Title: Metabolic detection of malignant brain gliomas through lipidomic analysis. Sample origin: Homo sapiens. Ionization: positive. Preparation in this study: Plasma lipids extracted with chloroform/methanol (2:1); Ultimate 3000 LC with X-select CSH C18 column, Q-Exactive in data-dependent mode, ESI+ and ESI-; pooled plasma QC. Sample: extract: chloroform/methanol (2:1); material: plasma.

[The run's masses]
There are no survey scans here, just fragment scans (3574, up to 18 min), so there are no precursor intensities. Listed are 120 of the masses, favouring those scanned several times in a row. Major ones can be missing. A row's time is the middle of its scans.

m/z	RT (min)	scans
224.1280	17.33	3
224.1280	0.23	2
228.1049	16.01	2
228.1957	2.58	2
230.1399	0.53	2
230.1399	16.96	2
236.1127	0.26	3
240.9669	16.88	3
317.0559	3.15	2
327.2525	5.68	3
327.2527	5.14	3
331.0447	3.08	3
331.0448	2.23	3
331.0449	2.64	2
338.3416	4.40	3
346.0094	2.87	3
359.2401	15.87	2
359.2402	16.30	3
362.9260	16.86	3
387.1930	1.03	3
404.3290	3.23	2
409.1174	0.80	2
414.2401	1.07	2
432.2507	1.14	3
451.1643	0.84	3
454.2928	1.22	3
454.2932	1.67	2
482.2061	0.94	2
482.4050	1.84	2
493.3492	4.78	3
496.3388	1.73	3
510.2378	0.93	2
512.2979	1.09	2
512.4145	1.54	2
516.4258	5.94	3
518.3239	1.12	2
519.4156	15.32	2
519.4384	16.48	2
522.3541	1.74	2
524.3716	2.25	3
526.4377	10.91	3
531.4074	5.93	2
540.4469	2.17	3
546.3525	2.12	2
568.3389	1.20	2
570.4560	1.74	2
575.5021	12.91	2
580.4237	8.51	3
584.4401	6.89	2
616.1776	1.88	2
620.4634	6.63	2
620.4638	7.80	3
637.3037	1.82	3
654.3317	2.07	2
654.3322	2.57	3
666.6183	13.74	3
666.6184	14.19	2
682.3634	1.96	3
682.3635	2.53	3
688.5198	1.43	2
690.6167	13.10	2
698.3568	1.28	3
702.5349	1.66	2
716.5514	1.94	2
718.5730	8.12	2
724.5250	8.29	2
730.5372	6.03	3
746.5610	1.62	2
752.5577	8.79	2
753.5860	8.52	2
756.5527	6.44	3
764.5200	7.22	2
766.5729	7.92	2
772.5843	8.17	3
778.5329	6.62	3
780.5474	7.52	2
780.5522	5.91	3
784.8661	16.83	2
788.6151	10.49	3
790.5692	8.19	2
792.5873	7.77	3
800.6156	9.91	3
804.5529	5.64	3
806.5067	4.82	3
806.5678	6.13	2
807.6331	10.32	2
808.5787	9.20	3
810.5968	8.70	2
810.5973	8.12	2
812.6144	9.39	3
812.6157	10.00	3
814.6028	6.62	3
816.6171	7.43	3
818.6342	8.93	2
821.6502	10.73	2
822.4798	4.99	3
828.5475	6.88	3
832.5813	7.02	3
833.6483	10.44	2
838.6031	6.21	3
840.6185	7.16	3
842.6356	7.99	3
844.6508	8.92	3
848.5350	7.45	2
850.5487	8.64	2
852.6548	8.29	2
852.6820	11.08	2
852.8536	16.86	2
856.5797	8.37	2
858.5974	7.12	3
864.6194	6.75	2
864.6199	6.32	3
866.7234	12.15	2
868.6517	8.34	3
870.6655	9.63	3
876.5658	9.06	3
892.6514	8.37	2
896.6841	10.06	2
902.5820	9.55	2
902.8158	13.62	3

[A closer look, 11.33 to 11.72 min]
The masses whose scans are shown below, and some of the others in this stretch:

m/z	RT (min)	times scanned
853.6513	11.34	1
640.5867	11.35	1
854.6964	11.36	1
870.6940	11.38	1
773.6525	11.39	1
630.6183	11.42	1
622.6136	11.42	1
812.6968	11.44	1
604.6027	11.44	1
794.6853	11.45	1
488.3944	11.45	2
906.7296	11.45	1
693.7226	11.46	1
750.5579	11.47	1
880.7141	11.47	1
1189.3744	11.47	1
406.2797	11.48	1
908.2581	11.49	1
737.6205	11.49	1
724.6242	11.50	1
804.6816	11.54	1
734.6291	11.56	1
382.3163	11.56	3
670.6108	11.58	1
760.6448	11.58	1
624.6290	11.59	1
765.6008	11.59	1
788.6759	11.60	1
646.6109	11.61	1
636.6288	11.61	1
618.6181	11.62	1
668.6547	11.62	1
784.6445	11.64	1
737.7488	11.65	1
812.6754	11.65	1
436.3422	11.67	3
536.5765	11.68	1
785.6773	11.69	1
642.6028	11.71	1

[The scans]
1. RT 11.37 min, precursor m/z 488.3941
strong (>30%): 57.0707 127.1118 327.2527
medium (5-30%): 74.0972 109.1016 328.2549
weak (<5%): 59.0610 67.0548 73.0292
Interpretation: Ion formula probably C27H54NO6+.

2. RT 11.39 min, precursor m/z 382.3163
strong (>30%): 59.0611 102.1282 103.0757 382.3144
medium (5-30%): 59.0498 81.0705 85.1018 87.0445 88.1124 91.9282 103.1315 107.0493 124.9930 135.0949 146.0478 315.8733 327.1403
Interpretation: Fragments with one fitting formula: 102.1282 C6H16N+, 88.1124 C5H14N+, 87.0445 C4H7O2+, 81.0705 C6H9+, 59.0611 C2H7N2+. Tentative formulas, best first: C20H40N5O2+, score 0.20. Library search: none.

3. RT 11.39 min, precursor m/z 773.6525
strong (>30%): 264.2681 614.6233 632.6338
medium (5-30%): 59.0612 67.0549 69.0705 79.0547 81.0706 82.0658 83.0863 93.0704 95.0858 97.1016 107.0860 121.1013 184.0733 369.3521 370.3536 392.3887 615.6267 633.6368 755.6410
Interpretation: Fragments: 632.6338 C42H82NO2+, 614.6233 C42H80NO+, 264.2681 C18H34N+, 59.0612 C2H7N2+. Composition C44H90N2O6P+; not identified further. Class: Organic phosphoric acids and derivatives.

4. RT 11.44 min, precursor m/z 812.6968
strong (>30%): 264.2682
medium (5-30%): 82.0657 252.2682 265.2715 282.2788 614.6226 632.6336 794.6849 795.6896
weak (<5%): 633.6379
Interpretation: Fragments are those of a hexosylceramide. Mass fits HexCer 18:1;O2/24:0, C48H93NO8, as [M+H]+.

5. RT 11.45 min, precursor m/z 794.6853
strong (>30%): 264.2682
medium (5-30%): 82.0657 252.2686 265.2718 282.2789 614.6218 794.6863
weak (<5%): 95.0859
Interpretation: Elutes with scan 4, and the two masses fit one molecule, C48H93NO8, as [M+H]+ there and [M+H-H2O]+ here. The ion is then C48H92NO7+.

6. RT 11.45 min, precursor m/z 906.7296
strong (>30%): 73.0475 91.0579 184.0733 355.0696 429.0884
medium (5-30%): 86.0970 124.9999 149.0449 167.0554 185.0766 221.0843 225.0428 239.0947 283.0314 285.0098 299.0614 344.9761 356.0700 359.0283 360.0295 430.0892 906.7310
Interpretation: Assigned product ions: 184.0733 C5H15NO4P+, 124.9999 C2H6O4P+, 86.0970 C5H12N+. A weak lead: PC O-46:5, C54H100NO7P, [M+H]+.

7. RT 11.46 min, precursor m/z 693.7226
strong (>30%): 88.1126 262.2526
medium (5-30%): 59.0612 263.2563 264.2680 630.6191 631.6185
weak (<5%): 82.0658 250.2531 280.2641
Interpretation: Fragments with one fitting formula: 88.1126 C5H14N+, 59.0612 C2H7N2+. Tentative formulas, best first: C45H93N2O2+, score 0.40. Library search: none.

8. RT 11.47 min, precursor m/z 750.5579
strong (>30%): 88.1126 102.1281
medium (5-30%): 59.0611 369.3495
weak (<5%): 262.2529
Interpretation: Fragments with one fitting formula: 102.1281 C6H16N+, 88.1126 C5H14N+, 59.0611 C2H7N2+. No confident formula. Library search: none.

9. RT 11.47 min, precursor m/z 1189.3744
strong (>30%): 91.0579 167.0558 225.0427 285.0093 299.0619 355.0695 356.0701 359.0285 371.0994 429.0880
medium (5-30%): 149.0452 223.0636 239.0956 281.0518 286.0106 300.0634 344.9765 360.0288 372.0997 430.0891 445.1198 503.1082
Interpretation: Reads as siloxane background ion.

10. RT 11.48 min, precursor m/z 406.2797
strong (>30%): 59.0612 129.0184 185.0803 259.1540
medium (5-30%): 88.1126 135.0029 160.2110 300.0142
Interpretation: Ion formula probably C20H40NO7+. The call may need more than this one scan.
Possible structures for C20H36O7 [M+NH4]+ (probability):
  CCCCCCOC(=O)C(O)(CC(=O)OCCCC)CC(=O)OCCCC, p=14%
  CCCCCCOC(=O)CC(O)(CC(=O)OCCCC)C(=O)OCCCC (in silico), p=8%
  none of these, p=78%

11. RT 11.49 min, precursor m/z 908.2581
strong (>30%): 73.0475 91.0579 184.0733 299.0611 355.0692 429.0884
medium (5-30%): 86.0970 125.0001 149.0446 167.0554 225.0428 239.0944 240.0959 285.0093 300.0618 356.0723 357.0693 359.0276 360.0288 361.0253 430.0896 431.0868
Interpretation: Reads as siloxane background ion.

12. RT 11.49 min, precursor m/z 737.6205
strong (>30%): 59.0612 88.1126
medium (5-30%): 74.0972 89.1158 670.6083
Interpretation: Ion formula probably C47H81N2O4+. This ion alone may not settle the call.

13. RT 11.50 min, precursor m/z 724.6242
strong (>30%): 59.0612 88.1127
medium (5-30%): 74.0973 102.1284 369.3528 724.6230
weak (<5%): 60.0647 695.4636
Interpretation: Ion formula probably C47H82NO4+. A better scan would help confirm this.

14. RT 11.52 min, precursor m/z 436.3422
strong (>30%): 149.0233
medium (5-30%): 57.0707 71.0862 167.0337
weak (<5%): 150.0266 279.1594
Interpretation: Fragments: 167.0337 C8H7O4+, 149.0233 C8H5O3+, 71.0862 C5H11+. Ion C26H46NO4+, likely [M+NH4]+ of C26H42O4; structure open.
Possible structures for C26H42O4 [M+NH4]+ (probability):
  Dinonyl phthalate, CCCCCCCCCOC(=O)c1ccccc1C(=O)OCCCCCCCCC, p=11%
  Octyl decyl phthalate, CCCCCCCCCCOC(=O)c1ccccc1C(=O)OCCCCCCCC, p=5%
  1-O-heptyl 2-O-undecyl benzene-1,2-dicarboxylate, CCCCCCCCCCCOC(=O)c1ccccc1C(=O)OCCCCCCC, p=4%
  bis(2-ethylheptyl) benzene-1,2-dicarboxylate, CCCCCC(CC)COC(=O)c1ccccc1C(=O)OCC(CC)CCCCC, p=3%
  none of these, p=77%

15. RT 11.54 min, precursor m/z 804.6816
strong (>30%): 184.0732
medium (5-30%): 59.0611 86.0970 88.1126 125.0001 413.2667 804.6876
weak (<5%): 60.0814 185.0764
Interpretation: Level 3: PC O-38:0 | C46H94NO7P | [M+H]+.

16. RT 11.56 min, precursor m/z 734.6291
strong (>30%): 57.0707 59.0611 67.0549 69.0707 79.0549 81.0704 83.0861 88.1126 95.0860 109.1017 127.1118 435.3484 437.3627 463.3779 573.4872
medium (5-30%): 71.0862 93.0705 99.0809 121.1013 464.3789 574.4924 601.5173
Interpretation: Peaks explained: 463.3779 C29H51O4+, 437.3627 C27H49O4+, 81.0704 C6H9+. Composition C45H84NO6+; not identified further.

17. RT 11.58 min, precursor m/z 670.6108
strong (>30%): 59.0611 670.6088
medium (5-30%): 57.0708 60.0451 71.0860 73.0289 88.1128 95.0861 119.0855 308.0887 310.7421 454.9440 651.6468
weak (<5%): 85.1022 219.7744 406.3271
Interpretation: Composition C42H81NNaO3+; not identified further. This ion alone may not settle the call.

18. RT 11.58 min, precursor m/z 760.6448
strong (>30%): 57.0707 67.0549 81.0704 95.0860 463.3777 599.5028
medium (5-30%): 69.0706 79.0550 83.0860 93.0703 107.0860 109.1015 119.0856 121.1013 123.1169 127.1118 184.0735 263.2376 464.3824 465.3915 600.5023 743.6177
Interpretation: Lipid: TG 44:4 (C47H82O6, [M+NH4]+).

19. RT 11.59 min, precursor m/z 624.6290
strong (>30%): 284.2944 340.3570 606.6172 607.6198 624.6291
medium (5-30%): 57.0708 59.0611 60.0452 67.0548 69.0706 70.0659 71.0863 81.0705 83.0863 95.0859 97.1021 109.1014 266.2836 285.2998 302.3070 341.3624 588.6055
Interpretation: C40H81NO3, [M+H]+: Cer 40:0;O2 or an isomer (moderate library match).

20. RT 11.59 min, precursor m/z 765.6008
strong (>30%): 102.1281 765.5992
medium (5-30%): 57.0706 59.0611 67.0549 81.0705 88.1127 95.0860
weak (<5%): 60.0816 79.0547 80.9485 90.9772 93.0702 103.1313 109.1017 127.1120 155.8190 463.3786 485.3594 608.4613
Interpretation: Elutes with scan 18, and together they fit one molecule, C47H82O6, as [M+NH4]+ there and [M+Na]+ here. That would make the ion C47H82NaO6+.

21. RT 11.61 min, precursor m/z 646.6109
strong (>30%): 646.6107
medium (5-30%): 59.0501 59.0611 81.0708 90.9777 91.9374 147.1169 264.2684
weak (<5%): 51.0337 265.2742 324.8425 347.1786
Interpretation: Comes out with scan 19, and the two masses fit one molecule, C40H81NO3, as [M+H]+ there and [M+Na]+ here. That would make the ion C40H81NNaO3+.

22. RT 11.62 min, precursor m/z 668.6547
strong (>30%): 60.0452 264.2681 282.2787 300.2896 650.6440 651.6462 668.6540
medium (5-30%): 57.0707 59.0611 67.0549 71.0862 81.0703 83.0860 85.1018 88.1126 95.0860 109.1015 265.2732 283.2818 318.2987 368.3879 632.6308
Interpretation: Losses from the precursor: H2O to 650.6440. Probably Cer 42:0;O3, C42H85NO4, as [M+H]+.

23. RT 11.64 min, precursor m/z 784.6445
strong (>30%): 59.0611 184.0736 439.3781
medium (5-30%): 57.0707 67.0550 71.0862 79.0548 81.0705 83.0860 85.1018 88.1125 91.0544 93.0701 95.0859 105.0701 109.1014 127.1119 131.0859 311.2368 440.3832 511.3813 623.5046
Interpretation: Assigned ions: 439.3781 C27H51O4+, 57.0707 C4H9+. Level 3: TG 46:6 | C49H82O6 | [M+NH4]+.

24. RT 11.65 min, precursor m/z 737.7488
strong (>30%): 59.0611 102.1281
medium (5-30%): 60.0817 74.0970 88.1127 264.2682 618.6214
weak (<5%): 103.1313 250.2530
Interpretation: Tentative formulas, best first: C47H97N2O3+, score 0.53. Top candidate: [M+H]+ of C47H96N2O3. Under C47H97N2O3+: assigned product ions: 102.1281 C6H16N+, 59.0611 C2H7N2+. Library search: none.

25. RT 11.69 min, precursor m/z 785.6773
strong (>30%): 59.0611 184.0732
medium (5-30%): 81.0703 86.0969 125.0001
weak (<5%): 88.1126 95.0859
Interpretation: Fragments with one fitting formula: 86.0969 C5H12N+, 81.0703 C6H9+, 59.0611 C2H7N2+. No confident formula. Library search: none.

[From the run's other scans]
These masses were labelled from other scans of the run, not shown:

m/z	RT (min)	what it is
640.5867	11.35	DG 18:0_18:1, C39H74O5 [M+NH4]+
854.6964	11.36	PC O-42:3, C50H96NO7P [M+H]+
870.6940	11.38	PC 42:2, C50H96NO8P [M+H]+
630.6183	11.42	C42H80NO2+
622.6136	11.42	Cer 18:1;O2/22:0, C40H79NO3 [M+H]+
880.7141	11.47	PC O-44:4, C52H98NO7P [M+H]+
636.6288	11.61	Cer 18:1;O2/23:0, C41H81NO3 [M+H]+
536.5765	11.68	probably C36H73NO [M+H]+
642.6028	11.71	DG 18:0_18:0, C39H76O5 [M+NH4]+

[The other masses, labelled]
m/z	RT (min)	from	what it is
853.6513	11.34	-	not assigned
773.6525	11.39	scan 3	C44H90N2O6P+
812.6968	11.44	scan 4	HexCer 18:1;O2/24:0, C48H93NO8 [M+H]+
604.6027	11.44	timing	probably [M+H-H2O]+ of the molecule that gives 622.6136 (Cer 18:1;O2/22:0)
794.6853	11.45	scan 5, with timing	probably [M+H-H2O]+ of the molecule that gives 812.6968 (HexCer 18:1;O2/24:0)
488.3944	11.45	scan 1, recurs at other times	tentatively C27H54NO6+ (perhaps background, or a peak's tail)
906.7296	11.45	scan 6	tentatively PC O-46:5, C54H100NO7P [M+H]+
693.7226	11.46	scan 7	not assigned
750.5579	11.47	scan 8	not assigned
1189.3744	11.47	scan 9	probably a siloxane background ion
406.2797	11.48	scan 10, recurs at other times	tentatively C20H40NO7+ (perhaps background, or a peak's tail)
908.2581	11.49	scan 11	probably a siloxane background ion
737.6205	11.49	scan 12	tentatively C47H81N2O4+
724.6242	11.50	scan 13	tentatively C47H82NO4+
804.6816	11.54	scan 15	PC O-38:0, C46H94NO7P [M+H]+
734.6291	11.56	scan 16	C45H84NO6+
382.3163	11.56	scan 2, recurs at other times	not assigned (perhaps background, or a peak's tail)
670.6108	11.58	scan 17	probably C42H81NNaO3+
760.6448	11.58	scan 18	TG 44:4, C47H82O6 [M+NH4]+
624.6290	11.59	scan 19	tentatively Cer 40:0;O2 or an isomer, C40H81NO3 [M+H]+
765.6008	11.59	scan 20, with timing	probably [M+Na]+ of the molecule that gives 760.6448 (TG 44:4)
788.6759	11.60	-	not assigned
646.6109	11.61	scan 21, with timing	probably [M+Na]+ of the molecule that gives 624.6290 (tentatively Cer 40:0;O2 or an isomer)
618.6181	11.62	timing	probably [M+H-H2O]+ of the molecule that gives 636.6288 (Cer 18:1;O2/23:0)
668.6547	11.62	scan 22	likely Cer 42:0;O3, C42H85NO4 [M+H]+
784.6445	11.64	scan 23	TG 46:6, C49H82O6 [M+NH4]+
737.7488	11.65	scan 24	not assigned
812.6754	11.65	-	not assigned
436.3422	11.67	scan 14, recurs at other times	probably C26H42O4 [M+NH4]+ (perhaps background, or a peak's tail)
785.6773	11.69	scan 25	not assigned

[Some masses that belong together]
- At 11.42 min, 2 masses probably come from one molecule, Cer 18:1;O2/22:0 (C40H79NO3): 622.6136 [M+H]+ and 604.6027 [M+H-H2O]+.
- At 11.44 min, 2 masses probably come from one molecule, HexCer 18:1;O2/24:0 (C48H93NO8): 812.6968 [M+H]+ and 794.6853 [M+H-H2O]+.
- At 11.58 min, 2 masses probably come from one molecule, TG 44:4 (C47H82O6): 760.6448 [M+NH4]+ and 765.6008 [M+Na]+.
- At 11.59 min, 2 masses probably come from one molecule, tentatively Cer 40:0;O2 or an isomer (C40H81NO3): 624.6290 [M+H]+ and 646.6109 [M+Na]+.
- At 11.61 min, 2 masses probably come from one molecule, Cer 18:1;O2/23:0 (C41H81NO3): 636.6288 [M+H]+ and 618.6181 [M+H-H2O]+.